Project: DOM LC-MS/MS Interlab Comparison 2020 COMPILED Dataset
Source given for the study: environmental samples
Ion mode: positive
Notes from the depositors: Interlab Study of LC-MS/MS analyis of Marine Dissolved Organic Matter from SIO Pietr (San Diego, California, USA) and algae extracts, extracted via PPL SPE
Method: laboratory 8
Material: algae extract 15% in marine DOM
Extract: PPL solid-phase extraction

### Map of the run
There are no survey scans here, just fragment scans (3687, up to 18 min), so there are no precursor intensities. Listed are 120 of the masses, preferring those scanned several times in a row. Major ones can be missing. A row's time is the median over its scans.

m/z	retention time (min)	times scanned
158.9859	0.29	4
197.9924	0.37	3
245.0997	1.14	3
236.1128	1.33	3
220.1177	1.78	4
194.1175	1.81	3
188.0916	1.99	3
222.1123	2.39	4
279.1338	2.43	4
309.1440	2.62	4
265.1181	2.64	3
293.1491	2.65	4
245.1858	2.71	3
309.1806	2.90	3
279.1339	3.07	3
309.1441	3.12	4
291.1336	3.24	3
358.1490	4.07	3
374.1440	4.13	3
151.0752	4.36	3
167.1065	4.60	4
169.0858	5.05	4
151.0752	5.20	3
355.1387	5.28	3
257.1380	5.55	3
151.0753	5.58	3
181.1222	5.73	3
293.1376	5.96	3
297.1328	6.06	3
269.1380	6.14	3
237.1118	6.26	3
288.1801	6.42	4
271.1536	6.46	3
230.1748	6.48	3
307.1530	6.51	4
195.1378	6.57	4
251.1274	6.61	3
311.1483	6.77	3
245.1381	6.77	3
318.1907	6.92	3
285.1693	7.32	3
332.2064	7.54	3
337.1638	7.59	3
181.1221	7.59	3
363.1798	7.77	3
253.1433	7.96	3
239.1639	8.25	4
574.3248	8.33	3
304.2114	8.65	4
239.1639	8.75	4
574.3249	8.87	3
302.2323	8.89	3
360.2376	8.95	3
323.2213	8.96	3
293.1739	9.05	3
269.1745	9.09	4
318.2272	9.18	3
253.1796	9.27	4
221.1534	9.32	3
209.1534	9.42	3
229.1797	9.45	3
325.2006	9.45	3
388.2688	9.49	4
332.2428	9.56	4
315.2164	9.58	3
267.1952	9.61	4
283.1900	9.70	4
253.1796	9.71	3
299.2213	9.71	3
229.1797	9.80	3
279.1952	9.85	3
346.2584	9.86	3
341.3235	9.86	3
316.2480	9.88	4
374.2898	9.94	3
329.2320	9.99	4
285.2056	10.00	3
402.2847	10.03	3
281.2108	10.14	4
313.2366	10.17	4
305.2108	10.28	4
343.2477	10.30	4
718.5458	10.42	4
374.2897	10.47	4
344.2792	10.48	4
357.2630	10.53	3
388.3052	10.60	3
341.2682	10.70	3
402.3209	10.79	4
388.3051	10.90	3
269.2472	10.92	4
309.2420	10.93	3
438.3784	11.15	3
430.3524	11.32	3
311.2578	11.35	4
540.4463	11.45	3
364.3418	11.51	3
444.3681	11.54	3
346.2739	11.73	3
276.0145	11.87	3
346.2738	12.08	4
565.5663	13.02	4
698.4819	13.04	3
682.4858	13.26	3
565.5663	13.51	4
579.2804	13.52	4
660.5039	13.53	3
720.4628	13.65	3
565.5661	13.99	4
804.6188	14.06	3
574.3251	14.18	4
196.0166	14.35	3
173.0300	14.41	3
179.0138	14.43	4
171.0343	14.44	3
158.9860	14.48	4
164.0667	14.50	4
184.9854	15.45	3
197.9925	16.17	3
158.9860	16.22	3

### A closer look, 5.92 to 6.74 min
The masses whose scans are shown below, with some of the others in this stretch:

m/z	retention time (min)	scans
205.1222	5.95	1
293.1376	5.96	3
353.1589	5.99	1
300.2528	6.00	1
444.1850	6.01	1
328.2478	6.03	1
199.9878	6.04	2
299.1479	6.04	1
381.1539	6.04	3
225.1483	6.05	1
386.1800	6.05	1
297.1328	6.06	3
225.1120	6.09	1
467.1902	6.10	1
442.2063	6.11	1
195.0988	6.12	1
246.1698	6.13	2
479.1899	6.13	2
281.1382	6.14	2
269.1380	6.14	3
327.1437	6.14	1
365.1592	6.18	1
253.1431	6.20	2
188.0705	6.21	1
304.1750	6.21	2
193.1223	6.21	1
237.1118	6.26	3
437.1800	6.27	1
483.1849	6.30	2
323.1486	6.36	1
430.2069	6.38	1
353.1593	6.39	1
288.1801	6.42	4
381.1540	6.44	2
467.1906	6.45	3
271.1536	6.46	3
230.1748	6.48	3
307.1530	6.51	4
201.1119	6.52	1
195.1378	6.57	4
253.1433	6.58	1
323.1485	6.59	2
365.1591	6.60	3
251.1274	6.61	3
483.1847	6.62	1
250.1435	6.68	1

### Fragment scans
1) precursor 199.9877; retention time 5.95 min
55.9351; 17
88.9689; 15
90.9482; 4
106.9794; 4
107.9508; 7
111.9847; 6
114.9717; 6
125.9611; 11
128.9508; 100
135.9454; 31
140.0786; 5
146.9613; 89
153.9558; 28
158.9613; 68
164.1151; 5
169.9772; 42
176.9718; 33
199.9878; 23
Likely inorganic or metal-containing ion.

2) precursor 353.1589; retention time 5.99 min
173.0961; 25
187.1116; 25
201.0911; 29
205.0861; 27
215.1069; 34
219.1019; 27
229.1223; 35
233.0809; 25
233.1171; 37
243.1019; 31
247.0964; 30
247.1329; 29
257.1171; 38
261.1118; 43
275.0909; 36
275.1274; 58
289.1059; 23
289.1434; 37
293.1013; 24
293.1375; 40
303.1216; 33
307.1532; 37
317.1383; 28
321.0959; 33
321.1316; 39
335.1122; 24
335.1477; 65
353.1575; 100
Losses from the precursor: 2 H2O to 317.1383, CH2O2 to 307.1532, C2H4O2 to 293.1375, CH2O2 + H2O to 289.1434.

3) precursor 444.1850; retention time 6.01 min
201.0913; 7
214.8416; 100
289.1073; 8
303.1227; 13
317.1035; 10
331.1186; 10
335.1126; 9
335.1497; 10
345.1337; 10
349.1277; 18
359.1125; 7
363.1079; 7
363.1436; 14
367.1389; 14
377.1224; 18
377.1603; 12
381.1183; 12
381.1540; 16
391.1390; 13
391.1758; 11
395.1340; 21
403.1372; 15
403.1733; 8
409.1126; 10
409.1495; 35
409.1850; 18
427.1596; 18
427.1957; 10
Composition C20H30NO10+; not identified further. A better scan would help confirm this.

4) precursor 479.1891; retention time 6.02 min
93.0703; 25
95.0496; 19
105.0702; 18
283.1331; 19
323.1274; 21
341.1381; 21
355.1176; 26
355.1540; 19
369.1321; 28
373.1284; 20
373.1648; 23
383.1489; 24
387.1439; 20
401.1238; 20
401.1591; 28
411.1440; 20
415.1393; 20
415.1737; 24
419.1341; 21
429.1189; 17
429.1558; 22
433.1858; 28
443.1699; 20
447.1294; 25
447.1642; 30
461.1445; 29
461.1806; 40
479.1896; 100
Ion formula probably C24H31O10+. A better scan would help confirm this.
Peaks: 93.0703 C7H9+; 95.0496 C6H7O+; 105.0702 C8H9+; 283.1331 C18H19O3+; 341.1381 C20H21O5+; 355.1540 C21H23O5+; 373.1284 C20H21O7+; 373.1648 C21H25O6+; 383.1489 C22H23O6+; 387.1439 C21H23O7+ loss of C3H8O3; 401.1238 C21H21O8+; 401.1591 C22H25O7+ loss of C2H6O3; 411.1440 C23H23O7+; 415.1393 C22H23O8+; 419.1341 C21H23O9+ loss of C3H8O; 429.1558 C23H25O8+; 433.1858 C23H29O8+ loss of CH2O2; 443.1699 C24H27O8+ loss of 2 H2O; 461.1806 C24H29O9+ loss of H2O; 479.1896 C24H31O10+ precursor

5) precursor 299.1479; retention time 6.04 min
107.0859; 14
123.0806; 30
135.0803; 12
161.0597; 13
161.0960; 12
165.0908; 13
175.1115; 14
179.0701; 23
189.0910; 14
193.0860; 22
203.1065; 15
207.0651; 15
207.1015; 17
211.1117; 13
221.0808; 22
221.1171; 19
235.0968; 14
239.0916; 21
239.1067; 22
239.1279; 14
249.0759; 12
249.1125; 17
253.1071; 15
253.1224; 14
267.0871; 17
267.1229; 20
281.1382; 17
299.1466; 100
Probably not a sample metabolite as such: calcium adduct ion, CaC9H27N2O6+.

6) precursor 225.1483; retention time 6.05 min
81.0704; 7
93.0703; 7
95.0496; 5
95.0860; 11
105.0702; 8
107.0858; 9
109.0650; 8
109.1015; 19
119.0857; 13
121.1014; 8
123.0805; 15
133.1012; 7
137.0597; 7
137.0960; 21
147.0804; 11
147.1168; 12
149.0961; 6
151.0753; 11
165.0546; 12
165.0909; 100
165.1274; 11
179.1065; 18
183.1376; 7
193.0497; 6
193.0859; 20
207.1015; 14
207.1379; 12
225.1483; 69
Composition C13H21O3+; not identified further. A better scan would help confirm this.
Peaks: 81.0704 C6H9+; 93.0703 C7H9+; 95.0496 C6H7O+; 95.0860 C7H11+; 105.0702 C8H9+; 107.0858 C8H11+; 109.0650 C7H9O+; 109.1015 C8H13+; 119.0857 C9H11+; 121.1014 C9H13+; 123.0805 C8H11O+; 133.1012 C10H13+ loss of C3H8O3; 137.0597 C8H9O2+ loss of C5H12O; 137.0960 C9H13O+ loss of C4H8O2; 147.0804 C10H11O+; 147.1168 C11H15+ loss of C2H6O3; 149.0961 C10H13O+ loss of C3H8O2; 151.0753 C9H11O2+ loss of C4H10O; 165.0909 C10H13O2+ loss of C3H8O; 165.1274 C11H17O+ loss of C2H4O2; 179.1065 C11H15O2+ loss of C2H6O; 183.1376 C11H19O2+ loss of C2H2O; 207.1379 C13H19O2+ loss of H2O; 225.1483 C13H21O3+ precursor

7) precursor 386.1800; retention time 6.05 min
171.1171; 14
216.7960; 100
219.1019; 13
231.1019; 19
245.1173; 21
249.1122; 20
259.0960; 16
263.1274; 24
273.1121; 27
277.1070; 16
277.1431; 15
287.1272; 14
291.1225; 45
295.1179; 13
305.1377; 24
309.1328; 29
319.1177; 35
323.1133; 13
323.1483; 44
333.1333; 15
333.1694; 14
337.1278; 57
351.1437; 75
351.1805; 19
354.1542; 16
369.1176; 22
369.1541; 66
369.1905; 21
C18H28NO8+; most likely C18H24O8 as [M+NH4]+. No structure assigned.
Peaks: 171.1171 C13H15+; 219.1019 C13H15O3+; 245.1173 C15H17O3+; 249.1122 C14H17O4+; 259.0960 C15H15O4+; 263.1274 C15H19O4+; 273.1121 C16H17O4+; 277.1070 C15H17O5+; 277.1431 C16H21O4+; 291.1225 C16H19O5+; 295.1179 C15H19O6+ loss of C3H9NO2; 309.1328 C16H21O6+ loss of C2H7NO2; 319.1177 C17H19O6+; 323.1133 C16H19O7+; 333.1333 C18H21O6+ loss of 2 H2O + NH3; 337.1278 C17H21O7+; 351.1437 C18H23O7+ loss of H2O + NH3; 369.1541 C18H25O8+ loss of NH3

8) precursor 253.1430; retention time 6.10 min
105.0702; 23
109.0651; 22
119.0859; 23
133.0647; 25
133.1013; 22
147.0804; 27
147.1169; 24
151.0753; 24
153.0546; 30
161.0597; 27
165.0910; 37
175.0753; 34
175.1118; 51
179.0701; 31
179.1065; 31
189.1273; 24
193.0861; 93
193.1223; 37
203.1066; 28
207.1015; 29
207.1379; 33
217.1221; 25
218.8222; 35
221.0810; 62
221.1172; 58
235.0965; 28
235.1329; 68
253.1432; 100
C14H21O4+; most likely C14H20O4 as [M+H]+. No structure assigned.
Peaks: 105.0702 C8H9+; 109.0651 C7H9O+; 119.0859 C9H11+; 133.0647 C9H9O+; 133.1013 C10H13+; 147.0804 C10H11O+; 147.1169 C11H15+; 151.0753 C9H11O2+; 153.0546 C8H9O3+; 165.0910 C10H13O2+ loss of C4H8O2; 175.0753 C11H11O2+; 175.1118 C12H15O+ loss of C2H6O3; 179.0701 C10H11O3+ loss of C4H10O; 179.1065 C11H15O2+ loss of C3H6O2; 189.1273 C13H17O+ loss of CH2O2 + H2O; 193.0861 C11H13O3+ loss of C3H8O; 193.1223 C12H17O2+ loss of C2H4O2; 203.1066 C13H15O2+; 207.1015 C12H15O3+ loss of C2H6O; 207.1379 C13H19O2+ loss of CH2O2; 217.1221 C14H17O2+ loss of 2 H2O; 221.1172 C13H17O3+ loss of CH4O; 235.1329 C14H19O3+ loss of H2O; 253.1432 C14H21O4+ precursor

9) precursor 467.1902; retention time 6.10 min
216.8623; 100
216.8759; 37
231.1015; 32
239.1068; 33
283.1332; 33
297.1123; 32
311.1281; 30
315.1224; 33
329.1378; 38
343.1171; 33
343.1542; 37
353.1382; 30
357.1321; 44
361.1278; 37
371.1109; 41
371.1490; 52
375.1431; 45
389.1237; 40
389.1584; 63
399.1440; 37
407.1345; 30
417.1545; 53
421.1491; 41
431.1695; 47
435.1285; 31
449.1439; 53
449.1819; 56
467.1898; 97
C23H31O10+; most likely C23H30O10 as [M+H]+. No structure assigned.
Peaks: 231.1015 C14H15O3+; 239.1068 C16H15O2+; 283.1332 C18H19O3+; 315.1224 C18H19O5+; 343.1542 C20H23O5+; 353.1382 C21H21O5+; 361.1278 C19H21O7+; 371.1490 C21H23O6+; 389.1237 C20H21O8+; 399.1440 C22H23O7+; 407.1345 C20H23O9+ loss of C3H8O; 417.1545 C22H25O8+; 421.1491 C21H25O9+ loss of C2H6O; 449.1819 C23H29O9+ loss of H2O; 467.1898 C23H31O10+ precursor

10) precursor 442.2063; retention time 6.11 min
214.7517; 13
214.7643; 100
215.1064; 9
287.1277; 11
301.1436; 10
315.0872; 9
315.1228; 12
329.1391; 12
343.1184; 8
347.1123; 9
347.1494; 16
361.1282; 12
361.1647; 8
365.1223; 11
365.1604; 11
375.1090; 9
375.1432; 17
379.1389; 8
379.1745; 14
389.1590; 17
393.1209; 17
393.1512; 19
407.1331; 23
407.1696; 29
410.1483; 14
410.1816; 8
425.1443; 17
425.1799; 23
C21H32NO9+; most likely C21H28O9 as [M+NH4]+. No structure assigned.

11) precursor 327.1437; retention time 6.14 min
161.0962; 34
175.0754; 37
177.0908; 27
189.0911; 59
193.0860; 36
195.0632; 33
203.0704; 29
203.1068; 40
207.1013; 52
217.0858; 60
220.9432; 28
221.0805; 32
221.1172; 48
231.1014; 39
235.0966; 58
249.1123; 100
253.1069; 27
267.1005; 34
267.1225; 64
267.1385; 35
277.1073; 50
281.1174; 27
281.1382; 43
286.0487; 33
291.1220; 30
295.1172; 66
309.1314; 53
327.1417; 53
C16H23O7+; most likely C16H22O7 as [M+H]+. No structure assigned.
Peaks: 161.0962 C11H13O+; 175.0754 C11H11O2+; 177.0908 C11H13O2+; 189.0911 C12H13O2+; 193.0860 C11H13O3+; 203.1068 C13H15O2+; 207.1013 C12H15O3+; 217.0858 C13H13O3+; 221.0805 C12H13O4+; 221.1172 C13H17O3+; 231.1014 C14H15O3+; 235.0966 C13H15O4+ loss of C3H8O3; 249.1123 C14H17O4+ loss of C2H6O3; 253.1069 C13H17O5+ loss of C3H6O2; 267.1225 C14H19O5+ loss of C2H4O2; 277.1073 C15H17O5+; 281.1382 C15H21O5+ loss of CH2O2; 295.1172 C15H19O6+ loss of CH4O; 327.1417 C16H23O7+ precursor

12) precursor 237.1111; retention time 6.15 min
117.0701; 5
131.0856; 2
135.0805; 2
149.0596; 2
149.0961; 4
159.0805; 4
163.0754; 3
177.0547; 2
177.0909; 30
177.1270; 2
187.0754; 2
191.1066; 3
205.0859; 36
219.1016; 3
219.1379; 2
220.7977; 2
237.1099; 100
Losses from the precursor: CH4O to 205.0859, C2H4O2 to 177.0909. Low-mass fragments fit 159.0805 C11H11O+, 149.0961 C10H13O+, 135.0805 C9H11O+, 131.0856 C10H11+, 117.0701 C9H9+. Tentative formulas, best first: C8H18ClN4O2+, score 0.11.

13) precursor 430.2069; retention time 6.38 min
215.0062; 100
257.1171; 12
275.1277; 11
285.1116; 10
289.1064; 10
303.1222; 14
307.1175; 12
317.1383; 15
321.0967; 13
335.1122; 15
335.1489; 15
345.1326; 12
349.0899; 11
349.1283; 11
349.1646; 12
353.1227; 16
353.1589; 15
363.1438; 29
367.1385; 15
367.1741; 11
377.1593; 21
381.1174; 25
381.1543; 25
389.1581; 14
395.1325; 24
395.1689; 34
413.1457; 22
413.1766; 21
Composition C20H32NO9+; not identified further.
Peaks: 215.0062 C7H5NO7+•; 317.1383 C18H21O5+; 335.1122 C17H19O7+; 335.1489 C18H23O6+; 349.1283 C18H21O7+; 349.1646 C19H25O6+; 353.1227 C17H21O8+; 363.1438 C19H23O7+; 367.1385 C18H23O8+; 377.1593 C20H25O7+ loss of 2 H2O + NH3; 381.1543 C19H25O8+

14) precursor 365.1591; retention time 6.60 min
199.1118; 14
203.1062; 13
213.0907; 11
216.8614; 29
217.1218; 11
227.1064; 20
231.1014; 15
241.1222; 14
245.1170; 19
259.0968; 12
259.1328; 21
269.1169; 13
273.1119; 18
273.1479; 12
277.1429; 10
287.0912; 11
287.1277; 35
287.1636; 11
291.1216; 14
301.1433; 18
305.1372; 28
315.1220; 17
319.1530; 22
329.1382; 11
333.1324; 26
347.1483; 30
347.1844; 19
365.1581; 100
C19H25O7+; most likely C19H24O7 as [M+H]+. No structure assigned.
Peaks: 199.1118 C14H15O+; 203.1062 C13H15O2+; 213.0907 C14H13O2+; 217.1218 C14H17O2+; 227.1064 C15H15O2+; 231.1014 C14H15O3+; 241.1222 C16H17O2+; 245.1170 C15H17O3+; 259.0968 C15H15O4+; 259.1328 C16H19O3+; 269.1169 C17H17O3+; 273.1119 C16H17O4+ loss of C3H8O3; 287.0912 C16H15O5+; 287.1277 C17H19O4+ loss of C2H6O3; 301.1433 C18H21O4+ loss of CH2O2 + H2O; 329.1382 C19H21O5+ loss of 2 H2O; 365.1581 C19H25O7+ precursor

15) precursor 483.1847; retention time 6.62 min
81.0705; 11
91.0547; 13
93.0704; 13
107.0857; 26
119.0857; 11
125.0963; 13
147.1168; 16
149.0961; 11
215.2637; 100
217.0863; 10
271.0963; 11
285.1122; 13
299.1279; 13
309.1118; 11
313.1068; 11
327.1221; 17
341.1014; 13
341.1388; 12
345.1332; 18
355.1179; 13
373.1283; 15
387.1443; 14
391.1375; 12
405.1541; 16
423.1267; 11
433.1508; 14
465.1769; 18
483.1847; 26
C23H31O11+; most likely C23H30O11 as [M+H]+. No structure assigned. A better scan would help confirm this.
Peaks: 81.0705 C6H9+; 91.0547 C7H7+; 93.0704 C7H9+; 107.0857 C8H11+; 119.0857 C9H11+; 125.0963 C8H13O+; 147.1168 C11H15+; 149.0961 C10H13O+; 217.0863 C13H13O3+; 271.0963 C16H15O4+; 285.1122 C17H17O4+; 299.1279 C18H19O4+; 341.1388 C20H21O5+; 345.1332 C19H21O6+; 355.1179 C20H19O6+; 373.1283 C20H21O7+; 387.1443 C21H23O7+; 405.1541 C21H25O8+ loss of C2H6O3; 433.1508 C22H25O9+; 465.1769 C23H29O10+ loss of H2O; 483.1847 C23H31O11+ precursor

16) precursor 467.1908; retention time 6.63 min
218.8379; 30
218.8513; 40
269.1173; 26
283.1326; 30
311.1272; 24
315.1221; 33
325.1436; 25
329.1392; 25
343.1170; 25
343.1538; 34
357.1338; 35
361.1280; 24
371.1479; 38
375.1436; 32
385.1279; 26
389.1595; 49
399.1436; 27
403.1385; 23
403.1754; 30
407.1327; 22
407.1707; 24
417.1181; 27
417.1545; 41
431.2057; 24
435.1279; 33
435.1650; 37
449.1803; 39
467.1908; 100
C23H31O10+; most likely C23H30O10 as [M+H]+. No structure assigned.
Peaks: 269.1173 C17H17O3+; 283.1326 C18H19O3+; 325.1436 C20H21O4+; 329.1392 C19H21O5+; 343.1538 C20H23O5+; 357.1338 C20H21O6+; 361.1280 C19H21O7+; 375.1436 C20H23O7+ loss of C3H8O3; 385.1279 C21H21O7+; 389.1595 C21H25O7+ loss of C2H6O3; 399.1436 C22H23O7+; 403.1385 C21H23O8+; 403.1754 C22H27O7+ loss of CH2O2 + H2O; 407.1707 C21H27O8+ loss of C2H4O2; 417.1545 C22H25O8+; 435.1650 C22H27O9+ loss of CH4O; 449.1803 C23H29O9+ loss of H2O; 467.1908 C23H31O10+ precursor

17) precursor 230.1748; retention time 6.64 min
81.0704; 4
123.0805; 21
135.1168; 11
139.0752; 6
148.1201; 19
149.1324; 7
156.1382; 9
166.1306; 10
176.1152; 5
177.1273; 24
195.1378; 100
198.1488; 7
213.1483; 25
C12H24NO3+; most likely C12H20O3 as [M+NH4]+. No structure assigned.
Peaks: 81.0704 C6H9+; 123.0805 C8H11O+; 135.1168 C10H15+; 149.1324 C11H17+; 156.1382 C9H18NO+ loss of C3H6O2; 177.1273 C12H17O+ loss of 2 H2O + NH3; 195.1378 C12H19O2+ loss of H2O + NH3; 198.1488 C11H20NO2+ loss of CH4O; 213.1483 C12H21O3+ loss of NH3

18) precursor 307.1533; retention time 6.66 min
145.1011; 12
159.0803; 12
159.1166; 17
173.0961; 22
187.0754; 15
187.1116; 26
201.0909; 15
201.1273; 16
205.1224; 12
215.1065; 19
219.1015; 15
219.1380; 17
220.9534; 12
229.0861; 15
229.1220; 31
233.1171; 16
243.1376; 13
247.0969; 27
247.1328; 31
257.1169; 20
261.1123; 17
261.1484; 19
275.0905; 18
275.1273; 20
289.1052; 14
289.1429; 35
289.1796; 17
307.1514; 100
Losses from the precursor: H2O to 289.1429, CH4O to 275.1273, CH2O2 to 261.1484, C2H4O2 to 247.1328. Low-mass fragments fit 173.0961 C12H13O+, 159.0803 C11H11O+, 145.1011 C11H13+.

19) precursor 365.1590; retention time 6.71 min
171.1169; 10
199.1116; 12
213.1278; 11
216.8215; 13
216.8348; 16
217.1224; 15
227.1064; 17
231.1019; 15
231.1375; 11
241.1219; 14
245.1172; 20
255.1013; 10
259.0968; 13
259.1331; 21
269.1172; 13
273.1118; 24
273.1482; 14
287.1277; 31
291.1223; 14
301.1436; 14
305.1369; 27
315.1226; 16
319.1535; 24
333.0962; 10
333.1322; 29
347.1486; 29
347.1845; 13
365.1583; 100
C19H25O7+; most likely C19H24O7 as [M+H]+. No structure assigned.
Peaks: 171.1169 C13H15+; 199.1116 C14H15O+; 213.1278 C15H17O+; 217.1224 C14H17O2+; 227.1064 C15H15O2+; 231.1019 C14H15O3+; 231.1375 C15H19O2+; 241.1219 C16H17O2+; 245.1172 C15H17O3+; 255.1013 C16H15O3+; 259.0968 C15H15O4+; 259.1331 C16H19O3+; 269.1172 C17H17O3+; 273.1118 C16H17O4+ loss of C3H8O3; 273.1482 C17H21O3+ loss of C2H4O4; 287.1277 C17H19O4+ loss of C2H6O3; 291.1223 C16H19O5+ loss of C3H6O2; 301.1436 C18H21O4+ loss of CH2O2 + H2O; 315.1226 C18H19O5+; 347.1486 C19H23O6+ loss of H2O; 365.1583 C19H25O7+ precursor

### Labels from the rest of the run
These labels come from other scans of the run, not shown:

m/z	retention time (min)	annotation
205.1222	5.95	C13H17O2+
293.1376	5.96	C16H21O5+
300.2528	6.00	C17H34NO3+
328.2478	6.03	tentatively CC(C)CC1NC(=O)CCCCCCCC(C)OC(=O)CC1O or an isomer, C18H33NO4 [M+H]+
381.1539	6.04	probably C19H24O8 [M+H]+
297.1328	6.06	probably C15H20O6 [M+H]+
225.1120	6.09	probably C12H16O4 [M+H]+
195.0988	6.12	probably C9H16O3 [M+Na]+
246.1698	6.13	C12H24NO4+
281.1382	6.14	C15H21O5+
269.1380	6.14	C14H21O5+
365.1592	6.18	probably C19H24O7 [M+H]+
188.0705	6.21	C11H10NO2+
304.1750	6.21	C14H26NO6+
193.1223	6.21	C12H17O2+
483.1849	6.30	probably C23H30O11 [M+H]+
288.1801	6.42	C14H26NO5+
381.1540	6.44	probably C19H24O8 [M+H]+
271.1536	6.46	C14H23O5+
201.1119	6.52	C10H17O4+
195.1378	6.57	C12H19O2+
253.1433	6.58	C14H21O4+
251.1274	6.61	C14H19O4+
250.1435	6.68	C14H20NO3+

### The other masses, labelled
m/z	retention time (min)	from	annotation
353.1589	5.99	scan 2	not assigned
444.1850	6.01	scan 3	probably C20H30NO10+
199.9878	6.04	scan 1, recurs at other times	probably an inorganic or metal-containing ion (perhaps background, or a peak's tail)
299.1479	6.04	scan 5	probably a calcium adduct ion
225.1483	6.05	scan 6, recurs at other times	probably C13H21O3+ (perhaps background, or a peak's tail)
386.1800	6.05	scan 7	probably C18H24O8 [M+NH4]+
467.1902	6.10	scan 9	probably C23H30O10 [M+H]+
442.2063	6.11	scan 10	probably C21H28O9 [M+NH4]+
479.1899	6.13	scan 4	tentatively C24H31O10+
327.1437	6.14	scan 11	probably C16H22O7 [M+H]+
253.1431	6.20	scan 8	probably C14H20O4 [M+H]+
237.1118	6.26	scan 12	not assigned
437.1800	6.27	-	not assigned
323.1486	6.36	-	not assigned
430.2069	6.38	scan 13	C20H32NO9+
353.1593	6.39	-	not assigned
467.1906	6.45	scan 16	probably C23H30O10 [M+H]+
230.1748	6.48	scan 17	probably C12H20O3 [M+NH4]+
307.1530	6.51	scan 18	not assigned
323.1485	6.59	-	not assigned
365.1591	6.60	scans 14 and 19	probably C19H24O7 [M+H]+
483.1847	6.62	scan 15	probably C23H30O11 [M+H]+